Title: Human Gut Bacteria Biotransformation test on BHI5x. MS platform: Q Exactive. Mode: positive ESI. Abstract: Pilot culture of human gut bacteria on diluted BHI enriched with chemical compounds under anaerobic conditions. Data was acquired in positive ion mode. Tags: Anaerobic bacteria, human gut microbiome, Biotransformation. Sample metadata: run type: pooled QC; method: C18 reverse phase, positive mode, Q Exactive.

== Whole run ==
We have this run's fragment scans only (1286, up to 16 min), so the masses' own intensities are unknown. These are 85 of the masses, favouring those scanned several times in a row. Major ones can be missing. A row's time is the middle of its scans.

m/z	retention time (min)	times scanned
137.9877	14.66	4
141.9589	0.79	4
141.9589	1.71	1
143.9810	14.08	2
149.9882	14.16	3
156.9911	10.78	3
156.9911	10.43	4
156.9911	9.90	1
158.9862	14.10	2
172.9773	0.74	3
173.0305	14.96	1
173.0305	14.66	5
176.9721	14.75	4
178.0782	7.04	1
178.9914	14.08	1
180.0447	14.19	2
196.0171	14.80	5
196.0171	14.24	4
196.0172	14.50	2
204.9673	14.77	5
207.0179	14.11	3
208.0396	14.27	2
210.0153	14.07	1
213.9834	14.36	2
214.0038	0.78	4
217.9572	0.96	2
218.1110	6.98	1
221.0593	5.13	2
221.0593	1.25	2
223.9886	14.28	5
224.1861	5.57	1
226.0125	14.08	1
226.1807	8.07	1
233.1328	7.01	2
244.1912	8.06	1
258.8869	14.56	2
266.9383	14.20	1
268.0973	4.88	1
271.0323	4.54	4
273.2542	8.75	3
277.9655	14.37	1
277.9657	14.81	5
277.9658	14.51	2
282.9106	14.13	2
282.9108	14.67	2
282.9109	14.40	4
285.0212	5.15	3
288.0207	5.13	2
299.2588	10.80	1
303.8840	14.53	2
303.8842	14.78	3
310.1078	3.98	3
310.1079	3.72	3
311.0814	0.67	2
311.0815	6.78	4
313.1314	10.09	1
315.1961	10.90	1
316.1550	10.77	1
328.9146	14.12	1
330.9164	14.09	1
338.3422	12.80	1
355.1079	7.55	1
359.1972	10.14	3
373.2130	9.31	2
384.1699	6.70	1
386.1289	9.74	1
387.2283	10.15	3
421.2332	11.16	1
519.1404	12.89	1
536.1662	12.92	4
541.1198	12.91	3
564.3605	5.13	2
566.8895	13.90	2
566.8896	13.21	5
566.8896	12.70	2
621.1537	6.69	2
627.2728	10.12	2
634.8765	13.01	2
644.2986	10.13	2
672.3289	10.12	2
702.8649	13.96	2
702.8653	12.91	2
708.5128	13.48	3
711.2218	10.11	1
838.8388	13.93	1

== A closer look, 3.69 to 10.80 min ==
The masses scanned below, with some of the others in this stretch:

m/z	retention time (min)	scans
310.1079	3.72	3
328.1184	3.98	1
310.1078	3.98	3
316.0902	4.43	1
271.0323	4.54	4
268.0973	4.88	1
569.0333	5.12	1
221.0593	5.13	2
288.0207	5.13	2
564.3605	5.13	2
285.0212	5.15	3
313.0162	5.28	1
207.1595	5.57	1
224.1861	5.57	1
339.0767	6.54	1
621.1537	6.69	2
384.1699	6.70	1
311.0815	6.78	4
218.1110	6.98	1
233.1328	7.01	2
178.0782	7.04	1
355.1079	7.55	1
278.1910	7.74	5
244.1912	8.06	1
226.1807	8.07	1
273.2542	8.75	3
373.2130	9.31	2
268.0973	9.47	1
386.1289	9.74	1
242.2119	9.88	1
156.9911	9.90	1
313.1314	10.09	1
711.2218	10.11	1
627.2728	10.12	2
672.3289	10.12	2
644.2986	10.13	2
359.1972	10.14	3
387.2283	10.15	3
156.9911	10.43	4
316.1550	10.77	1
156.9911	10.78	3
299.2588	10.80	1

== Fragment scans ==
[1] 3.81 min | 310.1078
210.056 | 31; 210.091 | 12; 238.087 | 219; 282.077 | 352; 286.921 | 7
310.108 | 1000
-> Best ion formula, uncertain: C18H16NO4+.
Peak formulas, by exact mass: 210.056: C13H8NO2+ loss of C5H8O2 | 238.087: C15H12NO2+ loss of C3H4O2 | 282.077: C16H12NO4+ loss of C2H4 | 310.108: C18H16NO4+ precursor

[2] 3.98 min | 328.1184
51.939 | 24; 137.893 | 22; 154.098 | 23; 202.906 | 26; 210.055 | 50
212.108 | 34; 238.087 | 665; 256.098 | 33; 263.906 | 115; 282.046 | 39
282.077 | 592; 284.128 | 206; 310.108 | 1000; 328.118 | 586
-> Ion C18H18NO5+, likely [M+H]+ of C18H17NO5; structure open.
Peak formulas, by exact mass: 210.055: C13H8NO2+ loss of C5H10O3 | 238.087: C15H12NO2+ loss of C3H6O3 | 282.077: C16H12NO4+ loss of C2H6O | 284.128: C17H18NO3+ loss of CO2 | 310.108: C18H16NO4+ loss of H2O | 328.118: C18H18NO5+ precursor

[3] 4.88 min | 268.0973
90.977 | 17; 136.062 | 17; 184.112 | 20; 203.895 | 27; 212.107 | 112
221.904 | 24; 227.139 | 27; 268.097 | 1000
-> Ion formula C16H14NO3+; adduct and structure open. Class: Coumarins and derivatives.
Peak formulas, by exact mass: 184.112: C13H14N+ loss of C3O3 | 212.107: C14H14NO+ loss of C2O2 | 268.097: C16H14NO3+ precursor

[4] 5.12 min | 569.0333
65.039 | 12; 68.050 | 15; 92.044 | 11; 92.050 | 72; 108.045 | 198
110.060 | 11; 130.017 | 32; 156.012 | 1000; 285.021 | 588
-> Ion formula C20H19Cl2N8O4S2+; adduct and structure open. Class: Benzene and substituted derivatives.
Peak formulas, by exact mass: 92.050: C6H6N+ | 108.045: C6H6NO+

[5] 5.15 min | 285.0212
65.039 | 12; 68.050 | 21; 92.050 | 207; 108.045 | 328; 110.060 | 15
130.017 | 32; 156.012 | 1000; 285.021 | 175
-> Sulfachloropyridazine, C10H9ClN4O2S, [M+H]+, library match (level 2). SMILES Nc1ccc(S(=O)(=O)Nc2ccc(Cl)nn2)cc1. (Benzenoids > Benzene and substituted derivatives).
Peak formulas, by exact mass: 65.039: C5H5+ | 68.050: C4H6N+ | 92.050: C6H6N+ (*c1ccc(N)cc1) | 108.045: C6H6NO+ loss of C4H4ClN3OS | 110.060: C6H8NO+ loss of C4H2ClN3OS | 130.017: C4H5ClN3+ (*Nc1ccc(Cl)nn1) | 156.012: C6H6NO2S+ (*S(=O)(=O)c1ccc(N)cc1) | 285.021: C10H10ClN4O2S+ precursor

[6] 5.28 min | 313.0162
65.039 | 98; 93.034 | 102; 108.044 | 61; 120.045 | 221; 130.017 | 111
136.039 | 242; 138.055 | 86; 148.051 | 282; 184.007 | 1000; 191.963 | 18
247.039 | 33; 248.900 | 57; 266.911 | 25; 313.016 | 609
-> Ion C11H10ClN4O3S+, likely [M+H]+ of C11H9ClN4O3S; structure open. Class: Benzene and substituted derivatives.
Peak formulas, by exact mass: 65.039: C5H5+ | 93.034: C6H5O+ | 108.044: C6H6NO+ | 120.045: C7H6NO+ loss of C4H4ClN3O2S | 130.017: C4H5ClN3+ loss of C7H5NO3S | 136.039: C7H6NO2+ loss of C4H4ClN3OS | 138.055: C7H8NO2+ loss of C4H2ClN3OS | 148.051: C7H6N3O+ loss of C4H4ClNO2S | 184.007: C7H6NO3S+ loss of C4H4ClN3 | 313.016: C11H10ClN4O3S+ precursor
Chance of each structure for C11H9ClN4O3S [M+H]+: 23% N-[4-[(6-chloropyridazin-3-yl)sulfamoyl]phenyl]formamide, O=CNc1ccc(S(=O)(=O)Nc2ccc(Cl)nn2)cc1 (in silico) | 77% not listed

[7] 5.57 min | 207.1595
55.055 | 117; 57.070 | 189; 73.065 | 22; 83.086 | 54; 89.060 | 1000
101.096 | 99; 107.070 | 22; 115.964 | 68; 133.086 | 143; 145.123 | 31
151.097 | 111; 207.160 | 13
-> Ion formula C10H23O4+; adduct and structure open. Class: Organooxygen compounds.
Peak formulas, by exact mass: 55.055: C4H7+ | 57.070: C4H9+ loss of C6H14O4 | 83.086: C6H11+ | 89.060: C4H9O2+ loss of C6H14O2 | 101.096: C6H13O+ loss of C4H10O3 | 133.086: C6H13O3+ loss of C4H10O | 151.097: C6H15O4+ loss of C4H8 | 207.160: C10H23O4+ precursor

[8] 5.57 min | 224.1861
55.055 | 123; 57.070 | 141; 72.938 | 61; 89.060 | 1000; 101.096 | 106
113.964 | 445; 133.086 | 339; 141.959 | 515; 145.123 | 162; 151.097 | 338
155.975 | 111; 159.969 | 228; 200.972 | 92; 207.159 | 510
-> Best structure, with high confidence: Triethylene glycol monobutyl ether, CCCCOCCOCCOCCO (C10H22O4, [M+NH4]+). Class: Organooxygen compounds.
Peak formulas, by exact mass: 55.055: C4H7+ | 57.070: C4H9+ (*CCCC) | 89.060: C4H9O2+ (*CCOCCO) | 101.096: C6H13O+ (*CCOCCCC) | 145.123: C8H17O2+ (*CCOCCOCCCC) | 151.097: C6H15O4+ (*OCCOCCOCCO) | 207.159: C10H23O4+ loss of NH3
Chance of each structure for C10H22O4 [M+NH4]+: 99% Triethylene glycol monobutyl ether, CCCCOCCOCCOCCO | 1% not listed

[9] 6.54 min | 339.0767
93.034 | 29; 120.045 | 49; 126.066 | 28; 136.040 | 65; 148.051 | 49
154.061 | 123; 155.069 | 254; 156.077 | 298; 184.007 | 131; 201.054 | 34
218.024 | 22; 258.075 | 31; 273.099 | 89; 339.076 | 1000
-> Ion C13H15N4O5S+, likely [M+H]+ of C13H14N4O5S; structure open. Class: Benzene and substituted derivatives.
Peak formulas, by exact mass: 93.034: C6H5O+ | 120.045: C7H6NO+ | 126.066: C5H8N3O+ | 136.040: C7H6NO2+ | 148.051: C7H6N3O+ loss of C6H9NO4S | 154.061: C6H8N3O2+ loss of C7H7NO3S | 155.069: C6H9N3O2+• | 156.077: C6H10N3O2+ loss of C7H5NO3S | 184.007: C7H6NO3S+ loss of C6H9N3O2 | 218.024: C6H8N3O4S+ loss of C7H7NO | 258.075: C12H10N4O3+• | 273.099: C13H13N4O3+ loss of H2O2S | 339.076: C13H15N4O5S+ precursor
Chance of each structure for C13H14N4O5S [M+H]+: 49% COc1cc(NS(=O)(=O)c2ccc(NC=O)cc2)nc(OC)n1 | 6% COc1cc(OC)nc(NS(=O)(=O)c2ccc(NC=O)cc2)n1 (in silico) | 45% not listed

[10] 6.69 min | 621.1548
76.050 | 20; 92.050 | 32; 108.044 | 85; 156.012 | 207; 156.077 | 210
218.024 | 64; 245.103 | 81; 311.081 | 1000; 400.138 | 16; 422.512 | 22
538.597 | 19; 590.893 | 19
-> Ion formula C24H29N8O8S2+; adduct and structure open. Class: Benzene and substituted derivatives.
Peak formulas, by exact mass: 108.044: C6H6NO+ | 156.012: C6H6NO2S+ | 156.077: C6H10N3O2+

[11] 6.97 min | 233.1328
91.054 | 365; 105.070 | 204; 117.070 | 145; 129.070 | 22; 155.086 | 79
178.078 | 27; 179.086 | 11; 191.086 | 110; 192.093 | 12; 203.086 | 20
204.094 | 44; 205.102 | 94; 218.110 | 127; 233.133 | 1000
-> Ion formula C18H17+; adduct and structure open.
Peak formulas, by exact mass: 91.054: C7H7+ loss of C11H10 | 105.070: C8H9+ loss of C10H8 | 117.070: C9H9+ loss of C9H8 | 129.070: C10H9+ loss of C8H8 | 155.086: C12H11+ loss of C6H6 | 191.086: C15H11+ loss of C3H6 | 203.086: C16H11+ loss of C2H6 | 204.094: C16H12+• | 205.102: C16H13+ loss of C2H4 | 218.110: C17H14+• | 233.133: C18H17+ precursor

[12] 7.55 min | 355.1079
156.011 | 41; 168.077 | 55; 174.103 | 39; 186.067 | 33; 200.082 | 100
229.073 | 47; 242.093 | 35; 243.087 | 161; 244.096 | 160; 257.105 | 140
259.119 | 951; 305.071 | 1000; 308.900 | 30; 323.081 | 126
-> Ion C14H19N4O5S+, likely [M+H]+ of C14H18N4O5S; structure open.
Peak formulas, by exact mass: 156.011: C6H6NO2S+ loss of C8H13N3O3 | 168.077: C7H10N3O2+ loss of C7H9NO3S | 200.082: C11H10N3O+ loss of C3H9NO4S | 229.073: C11H9N4O2+ | 243.087: C12H11N4O2+ | 244.096: C12H12N4O2+• | 257.105: C13H13N4O2+ | 259.119: C13H15N4O2+ loss of CH4O3S | 305.071: C13H13N4O3S+ | 323.081: C13H15N4O4S+ loss of CH4O

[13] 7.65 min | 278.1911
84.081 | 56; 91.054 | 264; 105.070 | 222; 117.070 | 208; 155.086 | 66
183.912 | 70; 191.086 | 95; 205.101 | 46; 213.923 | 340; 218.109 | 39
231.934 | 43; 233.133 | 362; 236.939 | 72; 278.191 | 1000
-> Ion formula C20H24N+; adduct and structure open. Class: Dibenzocycloheptenes.
Peak formulas, by exact mass: 84.081: C5H10N+ loss of C15H14 | 91.054: C7H7+ loss of C13H17N | 105.070: C8H9+ loss of C12H15N | 117.070: C9H9+ loss of C11H15N | 155.086: C12H11+ loss of C8H13N | 191.086: C15H11+ loss of C5H13N | 205.101: C16H13+ loss of C4H11N | 218.109: C17H14+• | 233.133: C18H17+ loss of C2H7N | 278.191: C20H24N+ precursor

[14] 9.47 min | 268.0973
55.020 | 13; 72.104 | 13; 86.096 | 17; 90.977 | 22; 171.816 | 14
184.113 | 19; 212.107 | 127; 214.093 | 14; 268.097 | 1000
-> Ion formula C16H14NO3+; adduct and structure open.
Peak formulas, by exact mass: 184.113: C13H14N+ loss of C3O3 | 212.107: C14H14NO+ loss of C2O2 | 268.097: C16H14NO3+ precursor

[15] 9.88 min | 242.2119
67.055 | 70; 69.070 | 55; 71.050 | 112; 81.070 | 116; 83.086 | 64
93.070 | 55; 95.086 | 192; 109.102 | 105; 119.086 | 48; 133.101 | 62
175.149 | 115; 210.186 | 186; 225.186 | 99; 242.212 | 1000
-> Ion formula C14H28NO2+; adduct and structure open.
Peak formulas, by exact mass: 67.055: C5H7+ loss of C9H21NO2 | 69.070: C5H9+ loss of C9H19NO2 | 71.050: C4H7O+ loss of C10H21NO | 81.070: C6H9+ loss of C8H19NO2 | 83.086: C6H11+ loss of C8H17NO2 | 93.070: C7H9+ | 95.086: C7H11+ loss of C7H17NO2 | 109.102: C8H13+ loss of C6H15NO2 | 119.086: C9H11+ | 133.101: C10H13+ | 175.149: C13H19+ | 210.186: C13H24NO+ loss of CH4O | 225.186: C14H25O2+ loss of NH3 | 242.212: C14H28NO2+ precursor

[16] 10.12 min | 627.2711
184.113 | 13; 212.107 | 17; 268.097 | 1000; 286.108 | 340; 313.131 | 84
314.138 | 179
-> Ion formula C36H39N2O8+; adduct and structure open. Class: Coumarins and derivatives.
Peak formulas, by exact mass: 268.097: C16H14NO3+ | 286.108: C16H16NO4+

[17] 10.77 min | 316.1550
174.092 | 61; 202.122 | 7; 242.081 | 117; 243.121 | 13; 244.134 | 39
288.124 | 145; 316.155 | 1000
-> Ion C18H22NO4+, likely [M+H]+ of C18H21NO4; structure open.
Peak formulas, by exact mass: 174.092: C11H12NO+ loss of C7H10O3 | 242.081: C14H12NO3+ loss of C4H10O | 244.134: C15H18NO2+ loss of C3H4O2 | 288.124: C16H18NO4+ loss of C2H4 | 316.155: C18H22NO4+ precursor

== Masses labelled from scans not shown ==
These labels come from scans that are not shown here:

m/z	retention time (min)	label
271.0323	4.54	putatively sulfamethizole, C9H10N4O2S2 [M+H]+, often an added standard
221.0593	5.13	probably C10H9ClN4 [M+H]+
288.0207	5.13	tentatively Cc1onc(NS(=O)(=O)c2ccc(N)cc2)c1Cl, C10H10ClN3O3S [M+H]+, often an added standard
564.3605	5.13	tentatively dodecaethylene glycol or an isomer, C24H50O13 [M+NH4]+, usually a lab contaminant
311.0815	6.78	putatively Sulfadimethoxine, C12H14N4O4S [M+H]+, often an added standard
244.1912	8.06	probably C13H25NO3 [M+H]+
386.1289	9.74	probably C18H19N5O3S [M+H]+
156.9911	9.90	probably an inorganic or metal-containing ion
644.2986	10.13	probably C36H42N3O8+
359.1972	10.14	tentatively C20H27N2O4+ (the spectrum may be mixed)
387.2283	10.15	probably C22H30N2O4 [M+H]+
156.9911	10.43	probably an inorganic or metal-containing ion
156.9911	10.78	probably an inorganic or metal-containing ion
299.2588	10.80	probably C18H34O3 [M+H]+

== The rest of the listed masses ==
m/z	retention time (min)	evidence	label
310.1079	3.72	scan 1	tentatively C18H16NO4+
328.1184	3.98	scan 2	probably C18H17NO5 [M+H]+
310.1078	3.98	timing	probably [M+H-H2O]+ of the molecule that gives 328.1184 (C18H17NO5)
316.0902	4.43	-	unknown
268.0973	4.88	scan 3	C16H14NO3+
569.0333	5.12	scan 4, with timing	probably [2M+H]+ of the molecule that gives 285.0212 (putatively Sulfachloropyridazine), often an added standard
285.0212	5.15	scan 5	putatively Sulfachloropyridazine, C10H9ClN4O2S [M+H]+, often an added standard
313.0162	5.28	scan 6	probably C11H9ClN4O3S [M+H]+
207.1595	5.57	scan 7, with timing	probably [M+H]+ of the molecule that gives 224.1861 (Triethylene glycol monobutyl ether), usually a lab contaminant
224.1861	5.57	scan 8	Triethylene glycol monobutyl ether, C10H22O4 [M+NH4]+, usually a lab contaminant
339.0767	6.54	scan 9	probably C13H14N4O5S [M+H]+
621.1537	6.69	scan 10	C24H29N8O8S2+
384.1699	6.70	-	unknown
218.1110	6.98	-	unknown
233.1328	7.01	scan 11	C18H17+
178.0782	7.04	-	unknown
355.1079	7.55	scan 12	probably C14H18N4O5S [M+H]+
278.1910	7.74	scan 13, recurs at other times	C20H24N+ (perhaps background, or a peak's tail)
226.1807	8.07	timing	probably [M+H-H2O]+ of the molecule that gives 244.1912 (C13H25NO3)
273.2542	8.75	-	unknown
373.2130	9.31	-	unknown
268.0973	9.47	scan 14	C16H14NO3+
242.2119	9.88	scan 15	C14H28NO2+
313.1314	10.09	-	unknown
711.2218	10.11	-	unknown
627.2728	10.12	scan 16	C36H39N2O8+
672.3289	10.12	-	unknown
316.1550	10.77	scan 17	probably C18H21NO4 [M+H]+

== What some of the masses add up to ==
- At 3.98 min, 2 masses probably come from one molecule, C18H17NO5: 328.1184 [M+H]+ and 310.1078 [M+H-H2O]+.
- At 5.15 min, 2 masses probably come from one molecule, putatively Sulfachloropyridazine (C10H9ClN4O2S), often an added standard: 285.0212 [M+H]+ and 569.0333 [2M+H]+.
- At 5.57 min, 2 masses probably come from one molecule, Triethylene glycol monobutyl ether (C10H22O4), usually a lab contaminant: 224.1861 [M+NH4]+ and 207.1595 [M+H]+.
- At 8.06 min, 2 masses probably come from one molecule, C13H25NO3: 244.1912 [M+H]+ and 226.1807 [M+H-H2O]+.